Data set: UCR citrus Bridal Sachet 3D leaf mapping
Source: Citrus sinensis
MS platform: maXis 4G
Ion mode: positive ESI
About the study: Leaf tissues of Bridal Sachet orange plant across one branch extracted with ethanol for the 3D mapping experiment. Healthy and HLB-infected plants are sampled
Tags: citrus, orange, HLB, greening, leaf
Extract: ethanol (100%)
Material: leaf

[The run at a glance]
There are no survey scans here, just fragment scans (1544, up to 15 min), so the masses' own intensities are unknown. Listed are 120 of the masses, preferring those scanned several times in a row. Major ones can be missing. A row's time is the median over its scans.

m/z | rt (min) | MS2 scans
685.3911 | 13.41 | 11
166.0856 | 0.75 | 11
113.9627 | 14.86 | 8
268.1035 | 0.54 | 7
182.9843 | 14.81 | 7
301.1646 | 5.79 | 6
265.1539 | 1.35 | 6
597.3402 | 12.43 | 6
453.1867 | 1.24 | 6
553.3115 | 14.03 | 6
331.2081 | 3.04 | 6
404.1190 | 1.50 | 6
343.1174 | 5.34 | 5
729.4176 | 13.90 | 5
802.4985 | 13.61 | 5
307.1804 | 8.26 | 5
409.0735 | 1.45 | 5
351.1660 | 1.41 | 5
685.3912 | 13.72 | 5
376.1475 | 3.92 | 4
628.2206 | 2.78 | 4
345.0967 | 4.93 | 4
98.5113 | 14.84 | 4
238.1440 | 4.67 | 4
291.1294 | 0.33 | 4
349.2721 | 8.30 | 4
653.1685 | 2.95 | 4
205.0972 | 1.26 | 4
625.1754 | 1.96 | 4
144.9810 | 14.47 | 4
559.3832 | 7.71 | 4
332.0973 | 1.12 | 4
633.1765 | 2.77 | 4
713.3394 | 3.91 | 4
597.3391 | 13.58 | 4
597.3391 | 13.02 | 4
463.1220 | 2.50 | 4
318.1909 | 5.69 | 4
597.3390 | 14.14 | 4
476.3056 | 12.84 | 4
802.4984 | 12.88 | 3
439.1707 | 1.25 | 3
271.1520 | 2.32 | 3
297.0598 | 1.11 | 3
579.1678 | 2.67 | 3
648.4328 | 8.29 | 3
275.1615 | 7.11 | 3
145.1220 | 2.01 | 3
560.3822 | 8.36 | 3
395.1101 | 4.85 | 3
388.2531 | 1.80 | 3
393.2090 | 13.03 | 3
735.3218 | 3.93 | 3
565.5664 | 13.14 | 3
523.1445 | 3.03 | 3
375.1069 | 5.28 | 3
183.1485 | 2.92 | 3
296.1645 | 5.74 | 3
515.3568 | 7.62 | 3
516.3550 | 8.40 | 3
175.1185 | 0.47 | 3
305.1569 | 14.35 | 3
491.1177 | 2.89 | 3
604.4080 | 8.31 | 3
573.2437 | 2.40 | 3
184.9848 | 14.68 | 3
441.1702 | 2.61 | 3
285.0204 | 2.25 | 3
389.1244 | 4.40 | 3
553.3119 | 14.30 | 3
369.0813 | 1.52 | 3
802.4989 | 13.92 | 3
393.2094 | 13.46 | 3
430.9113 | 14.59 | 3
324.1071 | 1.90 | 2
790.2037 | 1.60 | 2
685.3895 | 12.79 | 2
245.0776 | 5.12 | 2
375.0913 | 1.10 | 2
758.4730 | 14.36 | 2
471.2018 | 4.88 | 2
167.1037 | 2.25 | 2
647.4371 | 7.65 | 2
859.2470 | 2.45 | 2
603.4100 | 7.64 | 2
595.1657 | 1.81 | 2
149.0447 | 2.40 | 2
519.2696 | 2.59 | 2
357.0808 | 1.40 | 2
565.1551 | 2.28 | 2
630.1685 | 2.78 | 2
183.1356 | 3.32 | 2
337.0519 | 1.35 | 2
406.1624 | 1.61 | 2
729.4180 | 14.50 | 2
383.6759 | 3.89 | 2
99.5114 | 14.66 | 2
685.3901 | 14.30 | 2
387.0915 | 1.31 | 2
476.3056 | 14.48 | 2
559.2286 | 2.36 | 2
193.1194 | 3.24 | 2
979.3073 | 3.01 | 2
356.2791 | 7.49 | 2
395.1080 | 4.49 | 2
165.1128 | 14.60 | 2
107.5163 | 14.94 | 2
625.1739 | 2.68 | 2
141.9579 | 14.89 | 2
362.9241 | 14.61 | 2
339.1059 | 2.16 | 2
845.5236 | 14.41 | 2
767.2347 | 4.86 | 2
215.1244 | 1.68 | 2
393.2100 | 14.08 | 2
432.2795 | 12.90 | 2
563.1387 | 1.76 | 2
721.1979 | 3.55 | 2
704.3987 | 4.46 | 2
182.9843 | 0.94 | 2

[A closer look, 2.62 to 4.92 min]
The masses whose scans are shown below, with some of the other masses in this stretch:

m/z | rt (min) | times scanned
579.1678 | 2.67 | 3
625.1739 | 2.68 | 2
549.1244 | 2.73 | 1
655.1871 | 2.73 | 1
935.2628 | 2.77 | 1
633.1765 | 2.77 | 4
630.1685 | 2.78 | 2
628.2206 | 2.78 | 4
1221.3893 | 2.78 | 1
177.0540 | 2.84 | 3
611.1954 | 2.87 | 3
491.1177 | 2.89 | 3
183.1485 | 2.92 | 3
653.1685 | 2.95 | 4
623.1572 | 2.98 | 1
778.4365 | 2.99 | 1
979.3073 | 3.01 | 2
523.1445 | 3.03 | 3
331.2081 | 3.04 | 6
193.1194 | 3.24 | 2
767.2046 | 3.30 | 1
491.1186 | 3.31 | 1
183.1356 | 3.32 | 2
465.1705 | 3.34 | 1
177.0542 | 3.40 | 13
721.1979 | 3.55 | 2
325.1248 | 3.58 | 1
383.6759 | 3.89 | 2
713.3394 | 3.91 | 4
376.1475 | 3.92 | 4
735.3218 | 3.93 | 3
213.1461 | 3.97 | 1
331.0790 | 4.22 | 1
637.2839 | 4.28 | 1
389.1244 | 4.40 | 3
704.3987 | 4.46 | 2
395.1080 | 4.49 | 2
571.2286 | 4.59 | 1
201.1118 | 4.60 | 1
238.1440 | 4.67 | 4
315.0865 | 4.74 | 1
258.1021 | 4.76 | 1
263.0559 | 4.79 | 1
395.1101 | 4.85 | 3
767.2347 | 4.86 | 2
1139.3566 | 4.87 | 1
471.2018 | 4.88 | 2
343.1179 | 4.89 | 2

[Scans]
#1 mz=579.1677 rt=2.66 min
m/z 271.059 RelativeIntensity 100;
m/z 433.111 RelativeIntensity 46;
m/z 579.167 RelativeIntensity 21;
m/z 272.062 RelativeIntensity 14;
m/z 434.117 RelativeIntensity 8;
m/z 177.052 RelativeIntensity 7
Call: Tentatively Isorhoifolin, CC1OC(OCC2OC(Oc3cc(O)c4c(=O)cc(-c5ccc(O)cc5)oc4c3)C(O)C(O)C2O)C(O)C(O)C1O or a related isomer (C27H30O14, [M+H]+).
Peaks: m/z 271.059 C15H11O5+; m/z 433.111 C21H21O10+; m/z 579.167 C27H31O14+ precursor

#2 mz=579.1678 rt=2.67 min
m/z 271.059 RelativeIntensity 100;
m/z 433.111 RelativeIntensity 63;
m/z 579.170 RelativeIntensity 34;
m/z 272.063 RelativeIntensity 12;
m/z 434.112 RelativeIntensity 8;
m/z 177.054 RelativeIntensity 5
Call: Tentatively Isorhoifolin, CC1OC(OCC2OC(Oc3cc(O)c4c(=O)cc(-c5ccc(O)cc5)oc4c3)C(O)C(O)C2O)C(O)C(O)C1O or a related isomer (C27H30O14, [M+H]+).
Peaks: m/z 177.054 C10H9O3+; m/z 271.059 C15H11O5+; m/z 433.111 C21H21O10+

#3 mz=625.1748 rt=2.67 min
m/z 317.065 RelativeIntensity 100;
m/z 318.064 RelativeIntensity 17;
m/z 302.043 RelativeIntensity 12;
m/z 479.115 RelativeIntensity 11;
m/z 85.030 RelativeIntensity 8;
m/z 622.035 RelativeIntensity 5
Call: Level 3: C28H32O16 | [M+H]+ | isorhamnetin-3-O-rutinoside or isomer | COc1cc(-c2oc3cc(O)cc(O)c3c(=O)c2OC2OC(COC3OC(C)C(O)C(O)C3O)C(O)C(O)C2O)ccc1O Ambiguous: Isorhamnetin 3-O-neohesperidoside (COc1cc(-c2oc3cc(O)cc(O)c3c(=O)c2OC2OC(CO)C(O)C(O)C2OC2OC(C)C(O)C(O)C2O)ccc1O) fits too. Compound class: Phenylpropanoids and polyketides / Flavonoids.
Peaks: m/z 317.065 C16H13O7+

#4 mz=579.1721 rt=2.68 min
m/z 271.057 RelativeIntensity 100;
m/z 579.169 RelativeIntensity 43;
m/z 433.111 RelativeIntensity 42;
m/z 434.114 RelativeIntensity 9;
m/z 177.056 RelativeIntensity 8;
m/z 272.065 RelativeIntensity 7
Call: Tentatively Isorhoifolin, CC1OC(OCC2OC(Oc3cc(O)c4c(=O)cc(-c5ccc(O)cc5)oc4c3)C(O)C(O)C2O)C(O)C(O)C1O or a related isomer (C27H30O14, [M+H]+).
Peaks: m/z 177.056 C10H9O3+; m/z 271.057 C15H11O5+; m/z 433.111 C21H21O10+; m/z 579.169 C27H31O14+ precursor

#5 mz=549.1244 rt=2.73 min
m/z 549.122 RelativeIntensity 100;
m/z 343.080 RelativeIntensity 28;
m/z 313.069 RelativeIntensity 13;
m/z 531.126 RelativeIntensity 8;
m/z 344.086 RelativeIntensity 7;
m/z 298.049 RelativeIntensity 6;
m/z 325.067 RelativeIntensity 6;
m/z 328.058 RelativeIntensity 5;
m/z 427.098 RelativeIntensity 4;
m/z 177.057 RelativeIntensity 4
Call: Tentative composition C25H25O14+.
Peaks: m/z 313.069 C17H13O6+; m/z 325.067 C18H13O6+; m/z 343.080 C18H15O7+; m/z 427.098 C22H19O9+; m/z 549.122 C25H25O14+ precursor

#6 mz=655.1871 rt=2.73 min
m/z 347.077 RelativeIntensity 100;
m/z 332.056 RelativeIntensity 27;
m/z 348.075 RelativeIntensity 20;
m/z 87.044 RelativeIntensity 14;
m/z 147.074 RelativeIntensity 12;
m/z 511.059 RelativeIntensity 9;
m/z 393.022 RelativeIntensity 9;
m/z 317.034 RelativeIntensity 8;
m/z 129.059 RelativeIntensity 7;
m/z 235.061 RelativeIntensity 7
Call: Ion formula C29H35O17+; adduct and structure open.
Peaks: m/z 87.044 C4H7O2+; m/z 235.061 C12H11O5+; m/z 347.077 C17H15O8+

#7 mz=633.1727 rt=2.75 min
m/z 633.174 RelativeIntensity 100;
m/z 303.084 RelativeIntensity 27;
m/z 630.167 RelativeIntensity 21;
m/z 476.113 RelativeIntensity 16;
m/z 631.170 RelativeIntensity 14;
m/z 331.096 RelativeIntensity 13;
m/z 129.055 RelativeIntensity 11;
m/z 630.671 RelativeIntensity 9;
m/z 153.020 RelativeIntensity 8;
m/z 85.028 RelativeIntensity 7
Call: Likely COc1cc(C2CC(=O)c3c(O)cc(OC4OC(CO)C(O)C(O)C4OC4OC(C)C(O)C(O)C4O)cc3O2)ccc1O or a close isomer (C28H34O15, [M+Na]+).
Peaks: m/z 85.028 C4H5O2+; m/z 129.055 C6H9O3+

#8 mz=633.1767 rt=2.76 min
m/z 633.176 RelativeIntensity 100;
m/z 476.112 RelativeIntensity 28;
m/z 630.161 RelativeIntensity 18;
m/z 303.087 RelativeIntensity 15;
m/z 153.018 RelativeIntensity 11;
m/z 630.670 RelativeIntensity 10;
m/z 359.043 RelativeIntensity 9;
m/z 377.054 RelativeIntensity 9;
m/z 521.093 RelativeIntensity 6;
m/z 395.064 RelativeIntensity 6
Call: C28H34NaO15+; most likely C28H34O15 as [M+Na]+. No structure assigned. This scan alone may not settle the call.
Candidates for C28H34O15 [M+Na]+, with the chance of each: 0.17 Hesperidin, COc1ccc(C2CC(=O)c3c(O)cc(OC4OC(COC5OC(C)C(O)C(O)C5O)C(O)C(O)C4O)cc3O2)cc1O; 0.08 Clematin, COc1cc(C2CC(=O)c3c(O)cc(OC4OC(COC5OC(C)C(O)C(O)C5O)C(O)C(O)C4O)cc3O2)ccc1O; 0.05 Neohesperidin, COc1ccc(C2CC(=O)c3c(O)cc(OC4OC(CO)C(O)C(O)C4OC4OC(C)C(O)C(O)C4O)cc3O2)cc1O; 0.04 COc1ccc(C2CC(=O)c3c(O)cc(OC4OCC(O)(COC5OC(C)C(O)C(O)C5O)C(O)C4O)cc3O2)cc1O; 0.04 COc1ccc(C2CC(=O)c3c(O)cc(OC4OC(C(O)C5OC(C)C(O)C(O)C5O)C(O)C(O)C4O)cc3O2)cc1O; 0.62 something else
Peaks: m/z 153.018 C7H5O4+; m/z 303.087 C16H15O6+

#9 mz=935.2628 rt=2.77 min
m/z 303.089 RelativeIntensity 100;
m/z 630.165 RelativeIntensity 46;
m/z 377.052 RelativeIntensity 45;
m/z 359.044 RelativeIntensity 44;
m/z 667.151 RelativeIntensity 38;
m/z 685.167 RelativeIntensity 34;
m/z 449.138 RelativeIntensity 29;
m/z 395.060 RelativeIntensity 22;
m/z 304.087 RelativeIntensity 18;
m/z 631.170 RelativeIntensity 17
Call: Tentative composition C39H51O26+.
Peaks: m/z 303.089 C9H19O11+; m/z 359.044 C10H15O14+; m/z 395.060 C17H15O11+; m/z 449.138 C29H21O5+; m/z 685.167 C22H37O24+

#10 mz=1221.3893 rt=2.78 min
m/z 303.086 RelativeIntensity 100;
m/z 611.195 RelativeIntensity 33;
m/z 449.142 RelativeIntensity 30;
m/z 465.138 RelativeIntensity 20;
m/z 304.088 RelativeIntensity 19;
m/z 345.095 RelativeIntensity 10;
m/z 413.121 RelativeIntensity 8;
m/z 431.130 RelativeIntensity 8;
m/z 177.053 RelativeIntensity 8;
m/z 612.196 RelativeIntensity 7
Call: Comes out with scan 7, and together they fit one molecule, C28H34O15, as [M+Na]+ there and [2M+H]+ here. So this ion is probably C56H69O30+.
Peaks: m/z 177.053 C10H9O3+; m/z 303.086 C16H15O6+; m/z 345.095 C18H17O7+; m/z 413.121 C22H21O8+; m/z 431.130 C22H23O9+; m/z 449.142 C22H25O10+; m/z 465.138 C22H25O11+

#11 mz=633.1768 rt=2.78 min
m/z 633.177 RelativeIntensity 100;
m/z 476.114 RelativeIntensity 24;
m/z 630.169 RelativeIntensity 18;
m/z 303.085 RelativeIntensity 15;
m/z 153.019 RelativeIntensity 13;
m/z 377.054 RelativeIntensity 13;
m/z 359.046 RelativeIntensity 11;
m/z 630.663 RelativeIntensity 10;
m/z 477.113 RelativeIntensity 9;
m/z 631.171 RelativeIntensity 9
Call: Likely COc1cc(C2CC(=O)c3c(O)cc(OC4OC(CO)C(O)C(O)C4OC4OC(C)C(O)C(O)C4O)cc3O2)ccc1O or a close isomer (C28H34O15, [M+Na]+).
Peaks: m/z 153.019 C7H5O4+; m/z 359.046 C10H15O14+; m/z 477.113 C26H21O9+

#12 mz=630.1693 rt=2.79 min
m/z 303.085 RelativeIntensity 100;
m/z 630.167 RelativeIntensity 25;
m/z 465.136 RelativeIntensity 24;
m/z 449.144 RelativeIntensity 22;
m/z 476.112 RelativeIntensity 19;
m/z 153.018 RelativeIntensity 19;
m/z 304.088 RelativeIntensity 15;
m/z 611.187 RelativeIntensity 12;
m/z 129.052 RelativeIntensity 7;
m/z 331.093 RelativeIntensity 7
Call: Formula candidates: C26H32NO17+, score 0.16.

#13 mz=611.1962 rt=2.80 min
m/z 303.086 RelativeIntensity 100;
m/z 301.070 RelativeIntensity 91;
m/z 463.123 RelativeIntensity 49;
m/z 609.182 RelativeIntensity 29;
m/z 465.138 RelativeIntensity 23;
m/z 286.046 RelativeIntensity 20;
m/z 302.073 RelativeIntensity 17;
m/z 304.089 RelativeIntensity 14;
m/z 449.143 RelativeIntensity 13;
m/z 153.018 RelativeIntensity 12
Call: Likely Hesperidin, COc1ccc(C2CC(=O)c3c(O)cc(OC4OC(COC5OC(C)C(O)C(O)C5O)C(O)C(O)C4O)cc3O2)cc1O or a close isomer (C28H34O15, [M+H]+). Likely class: Flavonoids.
Candidates for C28H34O15 [M+H]+, with the chance of each: 0.35 Hesperidin, COc1ccc(C2CC(=O)c3c(O)cc(OC4OC(COC5OC(C)C(O)C(O)C5O)C(O)C(O)C4O)cc3O2)cc1O; 0.04 Neohesperidin, COc1ccc(C2CC(=O)c3c(O)cc(OC4OC(CO)C(O)C(O)C4OC4OC(C)C(O)C(O)C4O)cc3O2)cc1O; 0.04 Clematin, COc1cc(C2CC(=O)c3c(O)cc(OC4OC(COC5OC(C)C(O)C(O)C5O)C(O)C(O)C4O)cc3O2)ccc1O; 0.04 COc1ccc(C=CC(=O)c2c(O)cc(OC3OC(CO)C(O)C(O)C3OC3OC(C)C(O)C(O)C3O)cc2O)cc1O; 0.53 something else
Peaks: m/z 153.018 C7H5O4+; m/z 301.070 C16H13O6+; m/z 303.086 C16H15O6+; m/z 449.143 C22H25O10+; m/z 463.123 C22H23O11+; m/z 465.138 C22H25O11+

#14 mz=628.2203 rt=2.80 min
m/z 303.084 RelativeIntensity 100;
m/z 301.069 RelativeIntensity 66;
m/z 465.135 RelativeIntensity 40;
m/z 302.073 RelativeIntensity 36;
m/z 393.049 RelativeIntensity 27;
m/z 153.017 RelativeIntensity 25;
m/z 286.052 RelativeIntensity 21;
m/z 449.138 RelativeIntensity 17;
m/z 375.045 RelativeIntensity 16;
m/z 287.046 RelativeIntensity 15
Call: Comes out with scan 7, and together they fit one molecule, C28H34O15, as [M+Na]+ there and [M+NH4]+ here. So this ion is probably C28H38NO15+.
Peaks: m/z 153.017 C7H5O4+; m/z 301.069 C16H13O6+; m/z 302.073 C8H16NO11+; m/z 303.084 C16H15O6+; m/z 449.138 C22H25O10+; m/z 465.135 C22H25O11+

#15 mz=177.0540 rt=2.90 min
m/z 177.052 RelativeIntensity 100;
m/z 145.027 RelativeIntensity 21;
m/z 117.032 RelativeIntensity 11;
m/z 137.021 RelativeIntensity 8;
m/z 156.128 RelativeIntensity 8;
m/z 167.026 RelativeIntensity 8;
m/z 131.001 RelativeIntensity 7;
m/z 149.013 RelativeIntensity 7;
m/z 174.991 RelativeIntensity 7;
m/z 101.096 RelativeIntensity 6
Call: Tentative composition C10H9O3+. May be an in-source fragment.

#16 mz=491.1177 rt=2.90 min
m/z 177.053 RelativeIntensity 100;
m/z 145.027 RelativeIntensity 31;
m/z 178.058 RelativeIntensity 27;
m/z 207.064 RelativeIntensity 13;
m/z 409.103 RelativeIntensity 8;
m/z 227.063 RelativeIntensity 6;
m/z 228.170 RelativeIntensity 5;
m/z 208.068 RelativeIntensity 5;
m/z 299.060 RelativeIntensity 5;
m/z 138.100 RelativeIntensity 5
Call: Tentative composition C23H23O12+. This scan alone may not settle the call.
Peaks: m/z 145.027 C9H5O2+; m/z 177.053 C10H9O3+; m/z 207.064 C11H11O4+; m/z 299.060 C9H15O11+

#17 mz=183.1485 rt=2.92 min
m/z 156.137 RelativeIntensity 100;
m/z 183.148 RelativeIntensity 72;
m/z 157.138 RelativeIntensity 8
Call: C10H19N2O+; most likely C10H18N2O as [M+H]+. No structure assigned. This scan alone may not settle the call.
Peaks: m/z 156.137 C9H18NO+ loss of HCN; m/z 183.148 C10H19N2O+ precursor

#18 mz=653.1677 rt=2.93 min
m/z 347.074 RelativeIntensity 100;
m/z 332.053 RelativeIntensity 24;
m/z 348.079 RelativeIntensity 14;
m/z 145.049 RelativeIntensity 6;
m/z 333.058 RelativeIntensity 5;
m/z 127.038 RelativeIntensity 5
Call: Ion formula C29H33O17+; adduct and structure open.
Peaks: m/z 127.038 C6H7O3+; m/z 145.049 C6H9O4+; m/z 347.074 C17H15O8+

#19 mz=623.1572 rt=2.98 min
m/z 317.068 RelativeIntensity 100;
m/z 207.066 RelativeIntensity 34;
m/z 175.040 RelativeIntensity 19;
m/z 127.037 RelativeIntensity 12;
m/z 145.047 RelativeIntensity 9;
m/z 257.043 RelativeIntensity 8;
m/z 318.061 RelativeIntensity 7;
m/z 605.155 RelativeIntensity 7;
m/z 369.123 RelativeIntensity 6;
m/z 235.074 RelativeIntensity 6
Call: Tentative composition C28H31O16+.
Peaks: m/z 127.037 C6H7O3+; m/z 145.047 C6H9O4+; m/z 207.066 C11H11O4+; m/z 235.074 C16H11O2+; m/z 257.043 C14H9O5+; m/z 317.068 C9H17O12+

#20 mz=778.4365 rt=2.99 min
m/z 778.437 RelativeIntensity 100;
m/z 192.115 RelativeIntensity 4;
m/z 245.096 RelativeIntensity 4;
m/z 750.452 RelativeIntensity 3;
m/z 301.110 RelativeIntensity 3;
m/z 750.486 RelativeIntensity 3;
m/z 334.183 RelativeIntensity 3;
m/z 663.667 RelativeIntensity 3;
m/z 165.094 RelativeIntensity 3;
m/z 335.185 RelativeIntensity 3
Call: Tentative composition C32H69NNaO18+. Another ion of the same compound would help confirm this.
Peaks: m/z 245.096 C18H13O+; m/z 301.110 C10H21O10+; m/z 778.437 C32H69NNaO18+ precursor

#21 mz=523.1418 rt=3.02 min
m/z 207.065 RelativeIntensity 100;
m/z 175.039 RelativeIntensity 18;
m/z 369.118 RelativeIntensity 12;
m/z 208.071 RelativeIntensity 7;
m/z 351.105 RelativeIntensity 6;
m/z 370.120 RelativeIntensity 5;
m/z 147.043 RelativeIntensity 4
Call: C24H27O13+; most likely C24H26O13 as [M+H]+. No structure assigned. Likely class: Organooxygen compounds.
Peaks: m/z 147.043 C9H7O2+; m/z 175.039 C10H7O3+; m/z 207.065 C11H11O4+; m/z 351.105 C17H19O8+; m/z 369.118 C17H21O9+

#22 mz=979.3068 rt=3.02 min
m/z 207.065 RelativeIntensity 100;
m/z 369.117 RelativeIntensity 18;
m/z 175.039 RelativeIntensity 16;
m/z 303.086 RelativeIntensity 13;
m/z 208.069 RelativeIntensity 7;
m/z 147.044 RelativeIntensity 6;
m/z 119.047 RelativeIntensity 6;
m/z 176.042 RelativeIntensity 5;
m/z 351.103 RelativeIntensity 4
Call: Ion formula C45H55O24+; adduct and structure open.
Peaks: m/z 119.047 C8H7O+; m/z 147.044 C9H7O2+; m/z 175.039 C10H7O3+; m/z 207.065 C11H11O4+; m/z 303.086 C16H15O6+; m/z 369.117 C17H21O9+

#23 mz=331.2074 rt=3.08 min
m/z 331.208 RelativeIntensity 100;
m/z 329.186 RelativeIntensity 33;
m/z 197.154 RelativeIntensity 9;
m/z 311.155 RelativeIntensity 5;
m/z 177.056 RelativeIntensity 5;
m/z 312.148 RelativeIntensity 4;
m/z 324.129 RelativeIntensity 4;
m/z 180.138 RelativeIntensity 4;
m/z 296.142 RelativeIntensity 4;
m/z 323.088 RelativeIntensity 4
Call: Tentative composition C15H32NaO6+. Another ion of the same compound would help confirm this.

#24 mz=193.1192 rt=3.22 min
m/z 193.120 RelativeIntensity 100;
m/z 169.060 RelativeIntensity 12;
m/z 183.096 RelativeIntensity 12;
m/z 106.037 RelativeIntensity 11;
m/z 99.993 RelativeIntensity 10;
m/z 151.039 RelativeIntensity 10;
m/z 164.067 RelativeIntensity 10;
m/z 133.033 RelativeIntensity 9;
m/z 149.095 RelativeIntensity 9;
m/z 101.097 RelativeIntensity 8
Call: Ion formula C10H18NaO2+; adduct and structure open. Another ion of the same compound would help confirm this.

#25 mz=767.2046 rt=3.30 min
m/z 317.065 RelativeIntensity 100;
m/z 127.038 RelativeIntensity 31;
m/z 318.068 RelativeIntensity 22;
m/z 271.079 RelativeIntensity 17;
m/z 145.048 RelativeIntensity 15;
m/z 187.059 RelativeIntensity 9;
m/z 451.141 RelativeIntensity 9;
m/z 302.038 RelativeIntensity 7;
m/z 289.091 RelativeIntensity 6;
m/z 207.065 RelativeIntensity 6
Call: C34H39O20+; most likely C34H38O20 as [M+H]+. No structure assigned.
Candidates for C34H38O20 [M+H]+, with the chance of each: 0.11 COc1cc(-c2oc3cc(O)cc(O)c3c(=O)c2OC2OC(COC(=O)CC(C)(O)CC(=O)O)C(O)C(O)C2OC2OC(C)C(=O)C(O)C2O)ccc1O (in silico); 0.89 something else
Peaks: m/z 127.038 C6H7O3+; m/z 145.048 C6H9O4+; m/z 187.059 C8H11O5+; m/z 207.065 C11H11O4+; m/z 271.079 C12H15O7+; m/z 289.091 C12H17O8+; m/z 317.065 C16H13O7+

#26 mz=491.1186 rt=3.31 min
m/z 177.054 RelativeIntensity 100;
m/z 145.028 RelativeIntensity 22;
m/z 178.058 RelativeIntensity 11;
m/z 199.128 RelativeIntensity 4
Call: Tentative composition C23H23O12+. This scan alone may not settle the call.
Peaks: m/z 145.028 C9H5O2+; m/z 177.054 C10H9O3+

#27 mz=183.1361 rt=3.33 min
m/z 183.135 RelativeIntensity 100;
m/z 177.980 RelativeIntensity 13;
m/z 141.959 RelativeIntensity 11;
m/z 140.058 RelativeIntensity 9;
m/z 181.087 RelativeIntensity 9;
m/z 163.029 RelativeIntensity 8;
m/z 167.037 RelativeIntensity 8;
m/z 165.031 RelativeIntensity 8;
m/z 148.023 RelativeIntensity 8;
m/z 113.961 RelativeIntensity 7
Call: Tentative composition C9H20NaO2+. Another ion of the same compound would help confirm this.

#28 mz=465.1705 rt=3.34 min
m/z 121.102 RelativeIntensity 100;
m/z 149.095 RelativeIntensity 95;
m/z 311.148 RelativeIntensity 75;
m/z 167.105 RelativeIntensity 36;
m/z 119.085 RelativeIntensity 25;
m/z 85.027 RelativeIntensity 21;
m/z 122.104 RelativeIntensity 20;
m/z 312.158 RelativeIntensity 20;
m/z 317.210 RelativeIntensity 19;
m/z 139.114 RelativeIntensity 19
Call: Tentative composition C23H29O10+. This scan alone may not settle the call.
Peaks: m/z 85.027 C4H5O2+; m/z 119.085 C9H11+; m/z 121.102 C9H13+; m/z 149.095 C10H13O+; m/z 167.105 C10H15O2+; m/z 311.148 C16H23O6+

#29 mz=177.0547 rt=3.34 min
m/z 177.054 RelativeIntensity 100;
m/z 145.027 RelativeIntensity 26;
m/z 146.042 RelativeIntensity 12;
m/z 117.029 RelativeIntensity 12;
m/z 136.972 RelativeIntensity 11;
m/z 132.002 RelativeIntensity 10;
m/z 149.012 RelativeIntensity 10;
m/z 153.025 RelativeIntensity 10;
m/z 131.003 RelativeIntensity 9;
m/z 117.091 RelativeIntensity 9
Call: Tentative composition C10H9O3+.

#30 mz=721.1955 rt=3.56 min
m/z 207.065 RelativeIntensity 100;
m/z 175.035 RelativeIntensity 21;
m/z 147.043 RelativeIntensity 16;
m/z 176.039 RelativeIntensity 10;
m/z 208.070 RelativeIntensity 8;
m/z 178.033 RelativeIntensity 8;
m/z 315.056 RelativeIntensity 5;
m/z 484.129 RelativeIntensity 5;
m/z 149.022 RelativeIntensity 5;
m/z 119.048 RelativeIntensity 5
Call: Tentative composition C33H37O18+.
Peaks: m/z 119.048 C8H7O+; m/z 147.043 C9H7O2+; m/z 149.022 C8H5O3+; m/z 207.065 C11H11O4+; m/z 315.056 C9H15O12+

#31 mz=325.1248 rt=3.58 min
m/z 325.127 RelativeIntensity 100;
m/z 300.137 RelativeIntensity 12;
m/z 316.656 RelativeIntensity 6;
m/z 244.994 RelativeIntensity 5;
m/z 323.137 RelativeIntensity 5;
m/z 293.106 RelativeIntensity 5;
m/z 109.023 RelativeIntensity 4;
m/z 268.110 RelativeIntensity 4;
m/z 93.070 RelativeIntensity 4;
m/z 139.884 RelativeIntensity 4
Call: Small ions: 93.070 C7H9+.

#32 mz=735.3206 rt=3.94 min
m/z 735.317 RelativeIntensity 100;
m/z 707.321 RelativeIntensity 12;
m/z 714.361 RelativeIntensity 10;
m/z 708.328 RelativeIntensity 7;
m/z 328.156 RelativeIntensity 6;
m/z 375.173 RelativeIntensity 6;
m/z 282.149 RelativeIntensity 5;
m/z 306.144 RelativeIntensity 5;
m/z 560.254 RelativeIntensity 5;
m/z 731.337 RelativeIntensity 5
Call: Tentatively Citrusin II, CC1NC(=O)C2CCCN2C(=O)CNC(=O)CNC(=O)C(Cc2c[nH]c3ccccc23)NC(=O)C(Cc2ccccc2)NC(=O)C2CCCN2C1=O or a related isomer (C37H44N8O7, [M+Na]+). This scan alone may not settle the call.
Peaks: m/z 707.321 C36H44N8NaO6+ loss of CO; m/z 735.317 C37H44N8NaO7+ precursor

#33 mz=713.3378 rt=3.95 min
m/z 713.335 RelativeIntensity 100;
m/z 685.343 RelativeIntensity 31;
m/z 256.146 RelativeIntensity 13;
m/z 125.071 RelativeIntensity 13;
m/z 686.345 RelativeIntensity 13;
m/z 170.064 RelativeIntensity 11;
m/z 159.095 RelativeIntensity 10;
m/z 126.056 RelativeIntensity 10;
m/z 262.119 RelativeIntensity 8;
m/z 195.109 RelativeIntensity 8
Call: Elutes with scan 32, and together they fit one molecule, C37H44N8O7, as [M+Na]+ there and [M+H]+ here. The ion is then C37H45N8O7+.
Candidates for C37H44N8O7 [M+H]+, with the chance of each: 0.19 CC1NC(=O)CNC(=O)CNC(=O)C(Cc2ccccc2)NC(=O)C(Cc2c[nH]c3ccccc23)NC(=O)C2CCCN2C(=O)C2CCCN2C1=O (in silico); 0.81 something else
Peaks: m/z 125.071 C6H9N2O+; m/z 685.343 C36H45N8O6+ loss of CO; m/z 713.335 C37H45N8O7+ precursor

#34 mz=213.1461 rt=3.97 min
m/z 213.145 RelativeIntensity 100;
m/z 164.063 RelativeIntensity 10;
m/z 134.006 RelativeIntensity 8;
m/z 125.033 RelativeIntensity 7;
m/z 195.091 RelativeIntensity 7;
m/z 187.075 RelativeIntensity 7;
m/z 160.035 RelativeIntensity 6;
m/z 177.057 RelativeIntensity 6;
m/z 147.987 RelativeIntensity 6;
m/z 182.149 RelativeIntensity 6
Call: Tentative composition C10H22NaO3+. Another ion of the same compound would help confirm this.

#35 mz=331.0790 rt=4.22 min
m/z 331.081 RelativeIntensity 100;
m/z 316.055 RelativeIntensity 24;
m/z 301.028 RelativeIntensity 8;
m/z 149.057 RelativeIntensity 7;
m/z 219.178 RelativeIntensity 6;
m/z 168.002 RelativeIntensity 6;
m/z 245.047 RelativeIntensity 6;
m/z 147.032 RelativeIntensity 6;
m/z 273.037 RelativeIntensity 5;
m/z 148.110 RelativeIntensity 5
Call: Tentative composition C17H15O7+.

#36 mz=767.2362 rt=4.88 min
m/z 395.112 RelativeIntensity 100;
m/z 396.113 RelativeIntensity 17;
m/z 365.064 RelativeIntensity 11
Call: Ion formula C40H40NaO14+; adduct and structure open.

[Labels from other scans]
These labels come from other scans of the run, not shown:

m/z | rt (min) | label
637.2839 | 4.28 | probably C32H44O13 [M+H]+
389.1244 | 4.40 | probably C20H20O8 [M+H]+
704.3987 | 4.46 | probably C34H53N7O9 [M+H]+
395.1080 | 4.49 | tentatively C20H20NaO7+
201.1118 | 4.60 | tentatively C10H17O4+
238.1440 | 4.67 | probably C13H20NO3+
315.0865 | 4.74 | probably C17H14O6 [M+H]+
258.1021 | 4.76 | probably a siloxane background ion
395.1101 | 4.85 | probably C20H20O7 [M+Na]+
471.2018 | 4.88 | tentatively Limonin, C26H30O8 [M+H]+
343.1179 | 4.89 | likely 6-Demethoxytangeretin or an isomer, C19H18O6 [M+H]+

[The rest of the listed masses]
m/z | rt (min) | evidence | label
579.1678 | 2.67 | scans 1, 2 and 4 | tentatively Isorhoifolin or an isomer, C27H30O14 [M+H]+
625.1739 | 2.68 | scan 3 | tentatively isorhamnetin-3-O-rutinoside or an isomer, C28H32O16 [M+H]+
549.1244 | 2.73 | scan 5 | tentatively C25H25O14+
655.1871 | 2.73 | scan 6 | C29H35O17+
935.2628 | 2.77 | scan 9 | tentatively C39H51O26+
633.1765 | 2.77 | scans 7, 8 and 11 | likely COc1cc(C2CC(=O)c3c(O)cc(OC4OC(CO)C(O)C(O)C4OC4OC(C)C(O)C(O)C4O)cc3O2)ccc1O or an isomer, C28H34O15 [M+Na]+
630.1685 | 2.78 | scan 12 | unknown
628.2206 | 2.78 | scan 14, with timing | probably [M+NH4]+ of the molecule that gives 633.1765 (C28H34O15)
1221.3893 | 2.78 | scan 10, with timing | probably [2M+H]+ of the molecule that gives 633.1765 (C28H34O15)
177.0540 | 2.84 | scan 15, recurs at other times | tentatively C10H9O3+ (perhaps background, or a peak's tail)
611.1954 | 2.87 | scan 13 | likely Hesperidin or an isomer, C28H34O15 [M+H]+
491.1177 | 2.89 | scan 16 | tentatively C23H23O12+
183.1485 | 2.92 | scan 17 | probably C10H18N2O [M+H]+
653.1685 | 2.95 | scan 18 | C29H33O17+
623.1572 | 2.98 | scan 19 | tentatively C28H31O16+
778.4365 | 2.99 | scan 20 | tentatively C32H69NNaO18+
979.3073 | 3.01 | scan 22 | C45H55O24+
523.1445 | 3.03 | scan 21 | probably C24H26O13 [M+H]+
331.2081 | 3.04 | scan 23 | tentatively C15H32NaO6+
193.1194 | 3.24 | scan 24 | probably C10H18NaO2+
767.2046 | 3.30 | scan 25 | probably C34H38O20 [M+H]+
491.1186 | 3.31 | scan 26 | tentatively C23H23O12+
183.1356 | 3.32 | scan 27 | tentatively C9H20NaO2+
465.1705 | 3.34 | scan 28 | tentatively C23H29O10+
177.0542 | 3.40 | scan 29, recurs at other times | tentatively C10H9O3+ (perhaps background, or a peak's tail)
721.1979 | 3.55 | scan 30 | tentatively C33H37O18+
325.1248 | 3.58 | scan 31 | unknown
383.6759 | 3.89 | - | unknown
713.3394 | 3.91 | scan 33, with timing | probably [M+H]+ of the molecule that gives 735.3218 (tentatively Citrusin II or an isomer)
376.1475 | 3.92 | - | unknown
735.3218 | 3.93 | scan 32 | tentatively Citrusin II or an isomer, C37H44N8O7 [M+Na]+
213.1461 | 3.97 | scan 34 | tentatively C10H22NaO3+
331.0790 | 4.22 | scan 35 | tentatively C17H15O7+
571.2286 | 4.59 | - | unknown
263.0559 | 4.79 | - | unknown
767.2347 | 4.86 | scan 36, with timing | probably [2M+Na]+ of the molecule that gives 395.1101 (C20H20O7)
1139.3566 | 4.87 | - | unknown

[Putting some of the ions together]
- At 2.77 min, 3 masses probably come from one molecule, likely COc1cc(C2CC(=O)c3c(O)cc(OC4OC(CO)C(O)C(O)C4OC4OC(C)C(O)C(O)C4O)cc3O2)ccc1O or an isomer (C28H34O15): 633.1765 [M+Na]+, 628.2206 [M+NH4]+ and 1221.3893 [2M+H]+.
- At 3.93 min, 2 masses probably come from one molecule, tentatively Citrusin II or an isomer (C37H44N8O7): 735.3218 [M+Na]+ and 713.3394 [M+H]+.
- At 4.85 min, 2 masses probably come from one molecule, C20H20O7: 395.1101 [M+Na]+ and 767.2347 [2M+Na]+.